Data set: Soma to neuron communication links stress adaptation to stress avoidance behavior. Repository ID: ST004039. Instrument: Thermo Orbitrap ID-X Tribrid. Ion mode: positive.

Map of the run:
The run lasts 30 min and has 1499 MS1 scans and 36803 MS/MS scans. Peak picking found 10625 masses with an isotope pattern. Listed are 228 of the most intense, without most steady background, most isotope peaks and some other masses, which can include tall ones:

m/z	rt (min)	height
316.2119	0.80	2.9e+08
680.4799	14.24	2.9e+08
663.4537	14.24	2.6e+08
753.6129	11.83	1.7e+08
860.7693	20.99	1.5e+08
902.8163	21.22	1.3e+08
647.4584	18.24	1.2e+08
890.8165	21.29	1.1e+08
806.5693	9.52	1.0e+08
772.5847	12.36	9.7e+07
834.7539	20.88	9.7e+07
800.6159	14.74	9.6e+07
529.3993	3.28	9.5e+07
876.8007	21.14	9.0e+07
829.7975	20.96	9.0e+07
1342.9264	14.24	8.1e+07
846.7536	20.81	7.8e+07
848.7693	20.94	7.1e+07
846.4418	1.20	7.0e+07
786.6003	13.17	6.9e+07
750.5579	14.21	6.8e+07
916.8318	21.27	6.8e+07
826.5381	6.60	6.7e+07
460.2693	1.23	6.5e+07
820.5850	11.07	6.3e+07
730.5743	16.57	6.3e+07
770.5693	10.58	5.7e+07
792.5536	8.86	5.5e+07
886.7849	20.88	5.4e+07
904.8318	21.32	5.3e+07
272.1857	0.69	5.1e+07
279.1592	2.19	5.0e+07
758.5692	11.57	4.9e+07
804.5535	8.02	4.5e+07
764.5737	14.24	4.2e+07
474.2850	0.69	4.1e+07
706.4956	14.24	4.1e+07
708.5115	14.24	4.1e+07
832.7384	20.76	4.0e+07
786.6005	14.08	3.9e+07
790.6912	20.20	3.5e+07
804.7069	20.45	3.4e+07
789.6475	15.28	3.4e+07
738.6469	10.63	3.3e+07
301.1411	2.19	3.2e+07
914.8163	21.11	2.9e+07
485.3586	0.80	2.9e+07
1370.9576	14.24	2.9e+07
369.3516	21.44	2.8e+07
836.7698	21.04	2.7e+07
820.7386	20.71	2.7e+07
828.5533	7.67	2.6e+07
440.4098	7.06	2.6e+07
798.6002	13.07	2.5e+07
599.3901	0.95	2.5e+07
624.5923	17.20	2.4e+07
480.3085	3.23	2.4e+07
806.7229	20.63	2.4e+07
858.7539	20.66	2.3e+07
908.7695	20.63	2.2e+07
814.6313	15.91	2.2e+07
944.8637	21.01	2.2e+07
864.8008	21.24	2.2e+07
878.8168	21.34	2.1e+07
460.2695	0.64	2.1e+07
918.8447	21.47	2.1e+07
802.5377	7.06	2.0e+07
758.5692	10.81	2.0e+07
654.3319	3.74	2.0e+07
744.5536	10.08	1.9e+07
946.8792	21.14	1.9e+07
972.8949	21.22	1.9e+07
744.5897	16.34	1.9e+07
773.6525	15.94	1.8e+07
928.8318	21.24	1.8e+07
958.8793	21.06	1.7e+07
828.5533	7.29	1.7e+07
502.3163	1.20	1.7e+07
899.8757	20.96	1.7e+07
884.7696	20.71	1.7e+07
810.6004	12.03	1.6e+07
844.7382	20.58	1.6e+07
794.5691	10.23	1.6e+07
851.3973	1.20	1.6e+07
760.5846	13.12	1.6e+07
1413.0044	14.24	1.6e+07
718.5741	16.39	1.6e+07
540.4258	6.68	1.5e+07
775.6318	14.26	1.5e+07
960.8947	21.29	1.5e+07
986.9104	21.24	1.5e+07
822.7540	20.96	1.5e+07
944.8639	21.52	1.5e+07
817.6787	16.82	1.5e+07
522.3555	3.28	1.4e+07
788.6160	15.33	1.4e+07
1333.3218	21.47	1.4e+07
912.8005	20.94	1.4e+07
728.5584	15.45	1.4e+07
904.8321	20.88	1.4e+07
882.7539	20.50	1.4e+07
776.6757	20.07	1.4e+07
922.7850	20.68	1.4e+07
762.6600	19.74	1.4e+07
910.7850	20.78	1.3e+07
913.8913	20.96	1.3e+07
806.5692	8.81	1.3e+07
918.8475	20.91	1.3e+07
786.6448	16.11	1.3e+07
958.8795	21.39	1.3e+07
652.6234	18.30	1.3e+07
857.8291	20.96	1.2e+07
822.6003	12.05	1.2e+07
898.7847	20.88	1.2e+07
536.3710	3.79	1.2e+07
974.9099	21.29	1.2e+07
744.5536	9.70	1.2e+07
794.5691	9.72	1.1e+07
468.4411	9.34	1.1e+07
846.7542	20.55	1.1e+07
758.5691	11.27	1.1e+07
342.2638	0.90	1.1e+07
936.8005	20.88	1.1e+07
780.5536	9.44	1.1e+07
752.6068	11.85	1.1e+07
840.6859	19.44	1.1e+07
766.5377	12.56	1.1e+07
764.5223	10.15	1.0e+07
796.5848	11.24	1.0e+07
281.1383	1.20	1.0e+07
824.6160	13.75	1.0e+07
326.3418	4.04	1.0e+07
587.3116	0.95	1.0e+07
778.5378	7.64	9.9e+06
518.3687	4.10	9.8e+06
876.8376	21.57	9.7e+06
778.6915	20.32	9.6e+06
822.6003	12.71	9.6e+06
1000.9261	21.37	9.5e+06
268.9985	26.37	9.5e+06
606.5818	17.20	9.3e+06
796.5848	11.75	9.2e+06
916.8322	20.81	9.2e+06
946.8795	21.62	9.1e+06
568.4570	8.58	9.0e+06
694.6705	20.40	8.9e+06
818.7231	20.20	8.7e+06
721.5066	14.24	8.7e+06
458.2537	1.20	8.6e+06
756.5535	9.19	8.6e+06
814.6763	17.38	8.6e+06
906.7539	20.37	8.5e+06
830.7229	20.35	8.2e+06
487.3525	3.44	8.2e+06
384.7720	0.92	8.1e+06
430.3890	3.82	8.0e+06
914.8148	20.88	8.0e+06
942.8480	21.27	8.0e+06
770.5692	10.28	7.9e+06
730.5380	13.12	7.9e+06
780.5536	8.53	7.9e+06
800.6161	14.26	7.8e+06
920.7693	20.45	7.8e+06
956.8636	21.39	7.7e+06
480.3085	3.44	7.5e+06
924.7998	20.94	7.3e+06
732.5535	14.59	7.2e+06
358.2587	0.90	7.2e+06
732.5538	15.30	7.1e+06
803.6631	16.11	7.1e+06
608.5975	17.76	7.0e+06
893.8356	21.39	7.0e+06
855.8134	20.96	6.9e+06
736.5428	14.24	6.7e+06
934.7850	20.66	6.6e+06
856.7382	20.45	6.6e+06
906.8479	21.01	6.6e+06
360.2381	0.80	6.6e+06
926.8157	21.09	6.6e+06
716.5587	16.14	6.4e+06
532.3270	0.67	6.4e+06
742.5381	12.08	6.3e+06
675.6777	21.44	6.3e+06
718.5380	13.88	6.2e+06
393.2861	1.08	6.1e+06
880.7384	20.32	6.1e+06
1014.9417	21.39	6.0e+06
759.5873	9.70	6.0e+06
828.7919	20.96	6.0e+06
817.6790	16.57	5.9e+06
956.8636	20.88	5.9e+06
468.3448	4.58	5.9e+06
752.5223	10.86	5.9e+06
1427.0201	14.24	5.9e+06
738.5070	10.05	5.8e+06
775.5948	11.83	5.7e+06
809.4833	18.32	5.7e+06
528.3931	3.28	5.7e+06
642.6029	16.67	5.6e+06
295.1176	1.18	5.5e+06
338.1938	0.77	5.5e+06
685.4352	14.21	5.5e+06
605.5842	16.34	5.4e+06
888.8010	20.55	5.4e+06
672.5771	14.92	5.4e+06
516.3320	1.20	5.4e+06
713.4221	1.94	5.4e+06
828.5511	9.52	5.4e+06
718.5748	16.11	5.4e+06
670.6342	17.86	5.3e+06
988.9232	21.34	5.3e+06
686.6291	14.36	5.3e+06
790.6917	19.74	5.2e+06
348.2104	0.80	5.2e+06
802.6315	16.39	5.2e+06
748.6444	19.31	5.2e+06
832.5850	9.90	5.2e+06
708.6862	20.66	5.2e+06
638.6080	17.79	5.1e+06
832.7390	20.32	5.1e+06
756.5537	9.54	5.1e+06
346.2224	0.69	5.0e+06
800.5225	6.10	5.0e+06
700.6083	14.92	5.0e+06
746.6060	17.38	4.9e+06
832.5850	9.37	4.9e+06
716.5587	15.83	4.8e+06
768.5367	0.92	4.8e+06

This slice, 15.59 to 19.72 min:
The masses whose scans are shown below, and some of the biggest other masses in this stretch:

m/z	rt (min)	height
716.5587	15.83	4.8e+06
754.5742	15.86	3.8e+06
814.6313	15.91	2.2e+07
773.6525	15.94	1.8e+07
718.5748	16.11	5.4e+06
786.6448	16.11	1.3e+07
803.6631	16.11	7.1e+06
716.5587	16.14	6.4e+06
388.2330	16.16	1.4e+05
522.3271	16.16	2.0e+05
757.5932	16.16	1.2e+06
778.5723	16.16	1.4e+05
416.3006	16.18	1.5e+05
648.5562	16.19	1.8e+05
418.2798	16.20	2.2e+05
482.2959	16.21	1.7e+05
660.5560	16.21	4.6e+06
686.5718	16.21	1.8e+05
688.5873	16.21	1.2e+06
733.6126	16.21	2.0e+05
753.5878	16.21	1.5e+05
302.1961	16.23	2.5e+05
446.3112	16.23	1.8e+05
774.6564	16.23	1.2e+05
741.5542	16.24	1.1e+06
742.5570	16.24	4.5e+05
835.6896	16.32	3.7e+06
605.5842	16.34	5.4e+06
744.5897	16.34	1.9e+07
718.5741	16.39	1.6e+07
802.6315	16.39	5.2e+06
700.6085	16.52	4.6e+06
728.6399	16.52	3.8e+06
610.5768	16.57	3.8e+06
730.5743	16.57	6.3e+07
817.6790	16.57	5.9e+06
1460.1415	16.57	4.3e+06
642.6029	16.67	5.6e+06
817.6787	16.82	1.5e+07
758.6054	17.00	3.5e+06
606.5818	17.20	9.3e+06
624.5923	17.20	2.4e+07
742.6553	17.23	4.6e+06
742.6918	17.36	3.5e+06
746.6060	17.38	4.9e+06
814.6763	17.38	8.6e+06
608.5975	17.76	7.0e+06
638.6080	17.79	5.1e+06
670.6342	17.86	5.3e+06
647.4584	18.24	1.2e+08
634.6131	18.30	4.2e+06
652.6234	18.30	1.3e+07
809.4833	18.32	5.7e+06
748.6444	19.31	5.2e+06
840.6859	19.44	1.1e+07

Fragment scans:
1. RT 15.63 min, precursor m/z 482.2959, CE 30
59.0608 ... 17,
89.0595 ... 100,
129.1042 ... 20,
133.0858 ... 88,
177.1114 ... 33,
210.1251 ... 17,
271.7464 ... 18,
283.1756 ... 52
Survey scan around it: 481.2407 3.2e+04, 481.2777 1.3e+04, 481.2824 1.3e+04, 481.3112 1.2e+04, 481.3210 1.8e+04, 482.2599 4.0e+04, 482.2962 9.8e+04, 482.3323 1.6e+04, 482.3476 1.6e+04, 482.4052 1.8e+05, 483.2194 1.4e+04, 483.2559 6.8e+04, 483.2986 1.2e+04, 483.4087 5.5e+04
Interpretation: Composition C22H44NO10+; not identified further.

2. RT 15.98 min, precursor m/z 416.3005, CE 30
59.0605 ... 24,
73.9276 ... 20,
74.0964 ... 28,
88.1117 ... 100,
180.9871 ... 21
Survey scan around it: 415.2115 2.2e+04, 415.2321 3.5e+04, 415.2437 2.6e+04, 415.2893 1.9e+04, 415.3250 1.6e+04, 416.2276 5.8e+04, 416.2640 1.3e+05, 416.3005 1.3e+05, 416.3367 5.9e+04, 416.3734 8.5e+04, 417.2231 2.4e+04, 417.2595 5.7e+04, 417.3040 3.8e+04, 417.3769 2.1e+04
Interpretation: Best ion formula, uncertain: C22H42NO6+. A better scan would help confirm this. The spectrum may be mixed.

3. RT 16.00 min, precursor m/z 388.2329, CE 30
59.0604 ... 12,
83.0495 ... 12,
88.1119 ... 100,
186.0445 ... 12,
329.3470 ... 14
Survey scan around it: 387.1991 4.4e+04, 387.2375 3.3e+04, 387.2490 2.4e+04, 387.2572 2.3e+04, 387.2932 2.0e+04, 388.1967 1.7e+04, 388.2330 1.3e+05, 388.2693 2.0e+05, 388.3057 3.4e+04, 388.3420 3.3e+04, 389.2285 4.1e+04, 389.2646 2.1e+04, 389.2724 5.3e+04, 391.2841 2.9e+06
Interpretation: Low-mass fragments fit 88.1119 C5H14N+, 83.0495 C5H7O+, 59.0604 C2H7N2+. The spectrum may be mixed.

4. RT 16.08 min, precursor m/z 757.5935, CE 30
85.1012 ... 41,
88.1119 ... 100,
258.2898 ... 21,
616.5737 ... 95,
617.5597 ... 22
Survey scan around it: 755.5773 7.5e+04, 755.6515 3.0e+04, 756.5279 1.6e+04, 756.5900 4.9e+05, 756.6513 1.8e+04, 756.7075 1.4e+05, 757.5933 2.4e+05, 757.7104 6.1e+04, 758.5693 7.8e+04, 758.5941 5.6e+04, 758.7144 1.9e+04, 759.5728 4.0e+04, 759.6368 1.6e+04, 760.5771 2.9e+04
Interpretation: Neutral losses: C2H8NO4P to 616.5737. Lipid PE O-38:3 (C43H82NO7P, [M+H]+); chains and positions are not fixed. What was isolated is the M+1 isotope of that ion.

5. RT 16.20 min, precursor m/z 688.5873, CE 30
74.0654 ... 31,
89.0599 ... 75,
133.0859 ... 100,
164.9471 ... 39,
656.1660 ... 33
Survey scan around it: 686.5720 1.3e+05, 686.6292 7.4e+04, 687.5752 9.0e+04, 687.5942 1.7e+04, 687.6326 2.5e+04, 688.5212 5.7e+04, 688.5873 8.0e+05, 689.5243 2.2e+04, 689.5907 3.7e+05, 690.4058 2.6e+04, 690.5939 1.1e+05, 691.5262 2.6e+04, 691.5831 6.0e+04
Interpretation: Composition C43H78NO5+; not identified further.

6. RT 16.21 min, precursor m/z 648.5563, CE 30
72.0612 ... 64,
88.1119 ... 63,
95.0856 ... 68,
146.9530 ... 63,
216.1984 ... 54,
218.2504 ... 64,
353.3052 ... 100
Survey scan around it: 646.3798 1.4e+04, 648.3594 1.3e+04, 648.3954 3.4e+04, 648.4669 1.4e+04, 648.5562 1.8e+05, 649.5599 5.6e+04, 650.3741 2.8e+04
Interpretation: Fragments: 353.3052 C22H41O3+, 95.0856 C7H11+. Best ion formula, uncertain: C40H74NO5+. Much of the strong signal is not assigned to this ion.

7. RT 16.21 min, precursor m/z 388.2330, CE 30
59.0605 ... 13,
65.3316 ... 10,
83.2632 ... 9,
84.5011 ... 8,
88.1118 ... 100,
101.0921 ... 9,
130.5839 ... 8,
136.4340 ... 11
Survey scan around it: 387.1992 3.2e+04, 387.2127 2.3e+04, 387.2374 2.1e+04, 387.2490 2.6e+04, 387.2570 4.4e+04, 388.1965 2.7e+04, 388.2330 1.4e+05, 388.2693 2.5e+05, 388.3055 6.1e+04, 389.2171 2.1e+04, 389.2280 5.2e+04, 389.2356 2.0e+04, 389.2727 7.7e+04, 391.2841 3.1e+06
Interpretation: Best ion formula, uncertain: C19H34NO7+. Another ion of the same compound would help confirm this. The spectrum may be mixed.

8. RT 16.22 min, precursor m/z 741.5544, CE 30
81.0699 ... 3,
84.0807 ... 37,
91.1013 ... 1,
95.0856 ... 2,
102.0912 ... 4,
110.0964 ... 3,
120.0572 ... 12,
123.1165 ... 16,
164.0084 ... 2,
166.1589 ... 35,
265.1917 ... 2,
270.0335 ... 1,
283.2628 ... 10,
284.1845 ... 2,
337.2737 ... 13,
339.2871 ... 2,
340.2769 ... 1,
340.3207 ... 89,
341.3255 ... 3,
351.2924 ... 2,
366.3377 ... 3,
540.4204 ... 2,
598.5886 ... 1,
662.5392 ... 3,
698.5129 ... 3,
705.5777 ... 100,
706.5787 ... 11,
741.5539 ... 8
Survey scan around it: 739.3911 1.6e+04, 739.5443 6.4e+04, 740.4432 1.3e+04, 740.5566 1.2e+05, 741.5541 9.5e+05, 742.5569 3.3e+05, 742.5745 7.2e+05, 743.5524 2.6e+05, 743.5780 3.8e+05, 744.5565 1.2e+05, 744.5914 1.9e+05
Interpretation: Neutral losses: HCl to 705.5777. Low-mass fragments fit 166.1589 C11H20N+, 123.1165 C9H15+, 84.0807 C5H10N+. Commonly read as 84.0807 (lysine or pipecolate immonium), though other structures fit.

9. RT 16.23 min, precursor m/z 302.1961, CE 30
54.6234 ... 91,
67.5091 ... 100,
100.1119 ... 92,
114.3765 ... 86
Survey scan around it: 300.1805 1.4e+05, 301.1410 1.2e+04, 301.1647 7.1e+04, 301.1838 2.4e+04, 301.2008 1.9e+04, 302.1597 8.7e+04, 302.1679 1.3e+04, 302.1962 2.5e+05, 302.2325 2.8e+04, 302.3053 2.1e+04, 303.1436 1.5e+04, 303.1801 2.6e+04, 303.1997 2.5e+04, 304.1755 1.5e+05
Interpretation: Best ion formula, uncertain: C15H28NO5+. A better scan would help confirm this. Much of the strong signal is not assigned to this ion.

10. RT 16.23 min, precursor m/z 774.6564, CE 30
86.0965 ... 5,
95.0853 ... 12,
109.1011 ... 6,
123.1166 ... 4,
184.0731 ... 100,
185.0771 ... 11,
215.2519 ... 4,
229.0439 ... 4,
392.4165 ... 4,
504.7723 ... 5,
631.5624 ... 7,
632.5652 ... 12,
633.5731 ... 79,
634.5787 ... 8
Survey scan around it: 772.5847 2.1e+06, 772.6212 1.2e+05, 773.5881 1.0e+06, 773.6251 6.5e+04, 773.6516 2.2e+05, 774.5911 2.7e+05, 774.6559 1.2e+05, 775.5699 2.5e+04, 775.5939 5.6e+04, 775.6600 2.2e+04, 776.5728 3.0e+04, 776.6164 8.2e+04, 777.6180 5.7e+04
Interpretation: Lipid SM 39:1;O2 (C44H89N2O6P, [M+H]+); chains and positions are not fixed. What was isolated is the M+1 isotope of that ion. The spectrum may be mixed.

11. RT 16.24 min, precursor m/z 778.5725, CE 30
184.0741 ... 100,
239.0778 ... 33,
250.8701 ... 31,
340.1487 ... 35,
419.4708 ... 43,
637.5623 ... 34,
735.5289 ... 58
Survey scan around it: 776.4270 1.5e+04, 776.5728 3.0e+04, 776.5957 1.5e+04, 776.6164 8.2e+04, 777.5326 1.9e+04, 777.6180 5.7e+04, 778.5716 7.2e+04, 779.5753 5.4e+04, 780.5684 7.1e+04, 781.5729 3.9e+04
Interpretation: Best ion formula, uncertain: C43H82NNaO7P+. A better scan would help confirm this.

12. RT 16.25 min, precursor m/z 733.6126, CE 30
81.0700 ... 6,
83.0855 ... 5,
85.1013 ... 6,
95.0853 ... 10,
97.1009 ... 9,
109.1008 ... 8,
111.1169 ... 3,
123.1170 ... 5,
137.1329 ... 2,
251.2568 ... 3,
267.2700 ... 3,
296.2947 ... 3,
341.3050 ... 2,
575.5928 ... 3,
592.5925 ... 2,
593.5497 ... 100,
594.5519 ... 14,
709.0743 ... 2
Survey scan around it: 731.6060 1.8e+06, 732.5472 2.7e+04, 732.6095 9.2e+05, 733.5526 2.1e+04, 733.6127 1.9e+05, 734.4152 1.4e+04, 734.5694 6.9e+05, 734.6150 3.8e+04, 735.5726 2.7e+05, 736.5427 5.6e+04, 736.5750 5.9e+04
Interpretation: Best ion formula, uncertain: C41H84N2O6P+. What was isolated is the M+2 isotope of that ion.

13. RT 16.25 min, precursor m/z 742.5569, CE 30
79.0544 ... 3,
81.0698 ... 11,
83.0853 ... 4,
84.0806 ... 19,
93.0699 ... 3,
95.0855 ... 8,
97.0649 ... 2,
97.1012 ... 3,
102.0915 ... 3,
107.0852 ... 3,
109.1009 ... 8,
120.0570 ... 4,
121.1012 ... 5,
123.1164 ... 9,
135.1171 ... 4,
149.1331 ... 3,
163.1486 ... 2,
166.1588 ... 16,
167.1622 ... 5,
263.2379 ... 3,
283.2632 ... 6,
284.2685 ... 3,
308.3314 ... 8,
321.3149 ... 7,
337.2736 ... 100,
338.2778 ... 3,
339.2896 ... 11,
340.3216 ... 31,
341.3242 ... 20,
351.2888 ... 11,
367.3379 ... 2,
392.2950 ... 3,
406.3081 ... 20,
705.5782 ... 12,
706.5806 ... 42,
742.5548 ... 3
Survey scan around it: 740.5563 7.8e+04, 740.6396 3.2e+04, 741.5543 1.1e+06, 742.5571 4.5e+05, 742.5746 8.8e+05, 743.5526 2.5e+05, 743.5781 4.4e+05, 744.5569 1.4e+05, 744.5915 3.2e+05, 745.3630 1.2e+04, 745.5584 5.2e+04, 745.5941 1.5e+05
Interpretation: Neutral losses: HCl to 706.5806. Low-mass fragments fit 166.1588 C11H20N+, 123.1164 C9H15+, 109.1009 C8H13+, 84.0806 C5H10N+, 81.0698 C6H9+. Commonly read as 84.0806 (lysine or pipecolate immonium), though other structures fit. The spectrum may be mixed.

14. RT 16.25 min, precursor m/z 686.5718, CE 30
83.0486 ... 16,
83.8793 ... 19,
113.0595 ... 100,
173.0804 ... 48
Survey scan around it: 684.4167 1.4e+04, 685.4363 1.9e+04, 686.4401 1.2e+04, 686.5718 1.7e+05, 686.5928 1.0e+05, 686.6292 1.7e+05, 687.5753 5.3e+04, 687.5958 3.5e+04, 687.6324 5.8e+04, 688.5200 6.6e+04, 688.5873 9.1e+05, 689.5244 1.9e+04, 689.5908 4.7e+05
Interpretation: Best ion formula, uncertain: C43H76NO5+. The spectrum may be mixed.

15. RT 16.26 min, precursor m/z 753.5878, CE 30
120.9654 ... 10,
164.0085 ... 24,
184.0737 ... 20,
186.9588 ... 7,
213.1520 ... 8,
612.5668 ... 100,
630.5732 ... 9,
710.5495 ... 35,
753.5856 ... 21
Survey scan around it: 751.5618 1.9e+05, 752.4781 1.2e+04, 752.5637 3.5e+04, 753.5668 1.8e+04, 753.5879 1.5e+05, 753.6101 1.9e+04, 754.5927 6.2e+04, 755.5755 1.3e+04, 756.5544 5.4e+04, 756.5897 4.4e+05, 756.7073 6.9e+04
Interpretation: Composition C41H83N2NaO6P+; not identified further. Class: Organic phosphoric acids and derivatives.

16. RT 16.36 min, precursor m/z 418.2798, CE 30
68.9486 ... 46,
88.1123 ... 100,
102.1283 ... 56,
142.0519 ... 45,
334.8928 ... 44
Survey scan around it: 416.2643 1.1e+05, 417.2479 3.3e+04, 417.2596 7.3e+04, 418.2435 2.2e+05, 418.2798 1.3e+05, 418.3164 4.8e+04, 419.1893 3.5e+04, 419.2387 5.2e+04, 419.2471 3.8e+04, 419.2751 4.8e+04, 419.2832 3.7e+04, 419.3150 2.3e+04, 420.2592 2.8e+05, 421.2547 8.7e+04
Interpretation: Best ion formula, uncertain: C21H40NO7+. A better scan would help confirm this. The spectrum may be mixed.

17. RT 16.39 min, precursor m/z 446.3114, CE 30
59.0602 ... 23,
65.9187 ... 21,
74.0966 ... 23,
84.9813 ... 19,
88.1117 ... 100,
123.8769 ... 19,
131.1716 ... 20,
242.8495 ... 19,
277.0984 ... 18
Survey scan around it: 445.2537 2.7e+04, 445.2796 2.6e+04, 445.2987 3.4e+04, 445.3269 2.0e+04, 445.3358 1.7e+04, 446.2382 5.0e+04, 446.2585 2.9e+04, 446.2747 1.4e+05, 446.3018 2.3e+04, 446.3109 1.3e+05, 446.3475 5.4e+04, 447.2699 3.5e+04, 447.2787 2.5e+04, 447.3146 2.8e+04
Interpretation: Low-mass fragments fit 88.1117 C5H14N+, 74.0966 C4H12N+, 59.0602 C2H7N2+. Candidate ion formulas, none certain: C23H44NO7+, score 0.39. The spectrum may be mixed.

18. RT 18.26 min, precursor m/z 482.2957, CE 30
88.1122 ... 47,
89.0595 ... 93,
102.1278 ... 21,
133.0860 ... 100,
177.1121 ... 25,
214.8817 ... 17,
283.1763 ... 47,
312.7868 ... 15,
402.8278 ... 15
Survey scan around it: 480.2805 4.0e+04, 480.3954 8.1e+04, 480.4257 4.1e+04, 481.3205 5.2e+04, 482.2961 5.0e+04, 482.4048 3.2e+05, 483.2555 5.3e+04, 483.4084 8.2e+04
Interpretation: Fragment formulas: 133.0860 C6H13O3+, 89.0595 C4H9O2+, 88.1122 C5H14N+. Composition C22H44NO10+; not identified further.

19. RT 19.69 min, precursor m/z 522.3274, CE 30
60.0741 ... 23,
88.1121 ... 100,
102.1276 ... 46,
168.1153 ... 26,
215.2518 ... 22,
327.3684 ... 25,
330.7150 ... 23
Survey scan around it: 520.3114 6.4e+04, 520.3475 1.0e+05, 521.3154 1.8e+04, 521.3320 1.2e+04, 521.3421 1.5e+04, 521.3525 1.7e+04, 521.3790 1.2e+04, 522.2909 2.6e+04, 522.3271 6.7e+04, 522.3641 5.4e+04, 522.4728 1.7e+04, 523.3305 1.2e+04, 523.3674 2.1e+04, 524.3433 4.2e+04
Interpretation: Low-mass fragments fit 102.1276 C6H16N+, 88.1121 C5H14N+. Candidate ion formulas, none certain: C25H48NO10+, score 0.24. The spectrum may be mixed.

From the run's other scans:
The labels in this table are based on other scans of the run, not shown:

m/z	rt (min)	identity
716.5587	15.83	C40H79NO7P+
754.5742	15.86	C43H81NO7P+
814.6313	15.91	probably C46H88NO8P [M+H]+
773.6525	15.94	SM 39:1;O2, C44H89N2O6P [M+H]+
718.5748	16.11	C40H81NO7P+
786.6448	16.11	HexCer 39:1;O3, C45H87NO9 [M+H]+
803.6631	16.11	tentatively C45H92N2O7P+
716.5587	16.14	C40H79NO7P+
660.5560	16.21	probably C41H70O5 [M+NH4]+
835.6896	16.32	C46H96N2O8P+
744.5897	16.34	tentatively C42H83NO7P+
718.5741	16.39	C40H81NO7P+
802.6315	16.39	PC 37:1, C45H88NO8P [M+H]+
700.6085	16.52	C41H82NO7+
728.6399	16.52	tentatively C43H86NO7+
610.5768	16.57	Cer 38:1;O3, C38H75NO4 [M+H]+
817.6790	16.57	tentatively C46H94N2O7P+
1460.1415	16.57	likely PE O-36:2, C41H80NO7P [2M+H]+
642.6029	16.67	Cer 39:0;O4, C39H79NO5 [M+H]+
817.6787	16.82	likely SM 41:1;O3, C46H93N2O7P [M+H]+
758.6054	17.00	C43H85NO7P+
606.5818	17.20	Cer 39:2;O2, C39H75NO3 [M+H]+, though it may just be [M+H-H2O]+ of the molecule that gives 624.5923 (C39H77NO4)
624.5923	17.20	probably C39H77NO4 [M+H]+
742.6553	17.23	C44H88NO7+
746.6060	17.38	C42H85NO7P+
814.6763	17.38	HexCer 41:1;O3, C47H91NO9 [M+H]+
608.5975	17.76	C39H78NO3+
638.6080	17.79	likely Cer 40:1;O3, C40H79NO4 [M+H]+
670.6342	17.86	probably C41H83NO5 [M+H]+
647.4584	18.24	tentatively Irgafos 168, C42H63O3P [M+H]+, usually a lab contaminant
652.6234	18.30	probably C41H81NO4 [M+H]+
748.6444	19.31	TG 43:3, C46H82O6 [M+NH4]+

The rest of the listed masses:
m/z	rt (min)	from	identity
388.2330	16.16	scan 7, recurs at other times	tentatively C19H34NO7+ (the spectrum may be mixed) (perhaps background, or a peak's tail)
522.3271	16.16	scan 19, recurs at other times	unassigned (perhaps background, or a peak's tail)
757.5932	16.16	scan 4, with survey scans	probably an isotope peak of 756.5898
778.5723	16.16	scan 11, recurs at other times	tentatively C43H82NNaO7P+ (perhaps background, or a peak's tail)
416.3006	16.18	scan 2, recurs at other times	tentatively C22H42NO6+ (the spectrum may be mixed) (perhaps background, or a peak's tail)
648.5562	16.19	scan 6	tentatively C40H74NO5+ (the spectrum may be mixed)
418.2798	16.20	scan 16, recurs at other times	tentatively C21H40NO7+ (the spectrum may be mixed) (perhaps background, or a peak's tail)
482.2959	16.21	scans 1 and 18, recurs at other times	C22H44NO10+ (perhaps background, or a peak's tail)
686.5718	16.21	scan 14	tentatively C43H76NO5+ (the spectrum may be mixed)
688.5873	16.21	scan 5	C43H78NO5+
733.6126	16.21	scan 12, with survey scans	probably an isotope peak of 731.6060
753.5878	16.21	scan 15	C41H83N2NaO6P+
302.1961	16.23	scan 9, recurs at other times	tentatively C15H28NO5+ (the spectrum may be mixed) (perhaps background, or a peak's tail)
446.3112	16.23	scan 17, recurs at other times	unassigned (perhaps background, or a peak's tail)
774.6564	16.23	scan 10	perhaps an isotope peak of C44H90N2O6P+
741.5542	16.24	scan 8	unassigned
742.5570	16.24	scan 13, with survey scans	probably an isotope peak of 741.5542
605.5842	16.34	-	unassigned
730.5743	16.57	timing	probably [M+H]+ of the molecule that gives 1460.1415 (likely PE O-36:2)
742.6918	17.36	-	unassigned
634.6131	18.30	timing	probably [M+H-H2O]+ of the molecule that gives 652.6234 (C41H81NO4)
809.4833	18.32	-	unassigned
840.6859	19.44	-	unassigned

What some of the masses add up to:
- At 16.57 min, 2 masses probably come from one molecule, likely PE O-36:2 (C41H80NO7P): 1460.1415 [2M+H]+ and 730.5743 [M+H]+.
- At 18.30 min, 2 masses probably come from one molecule, C41H81NO4: 652.6234 [M+H]+ and 634.6131 [M+H-H2O]+.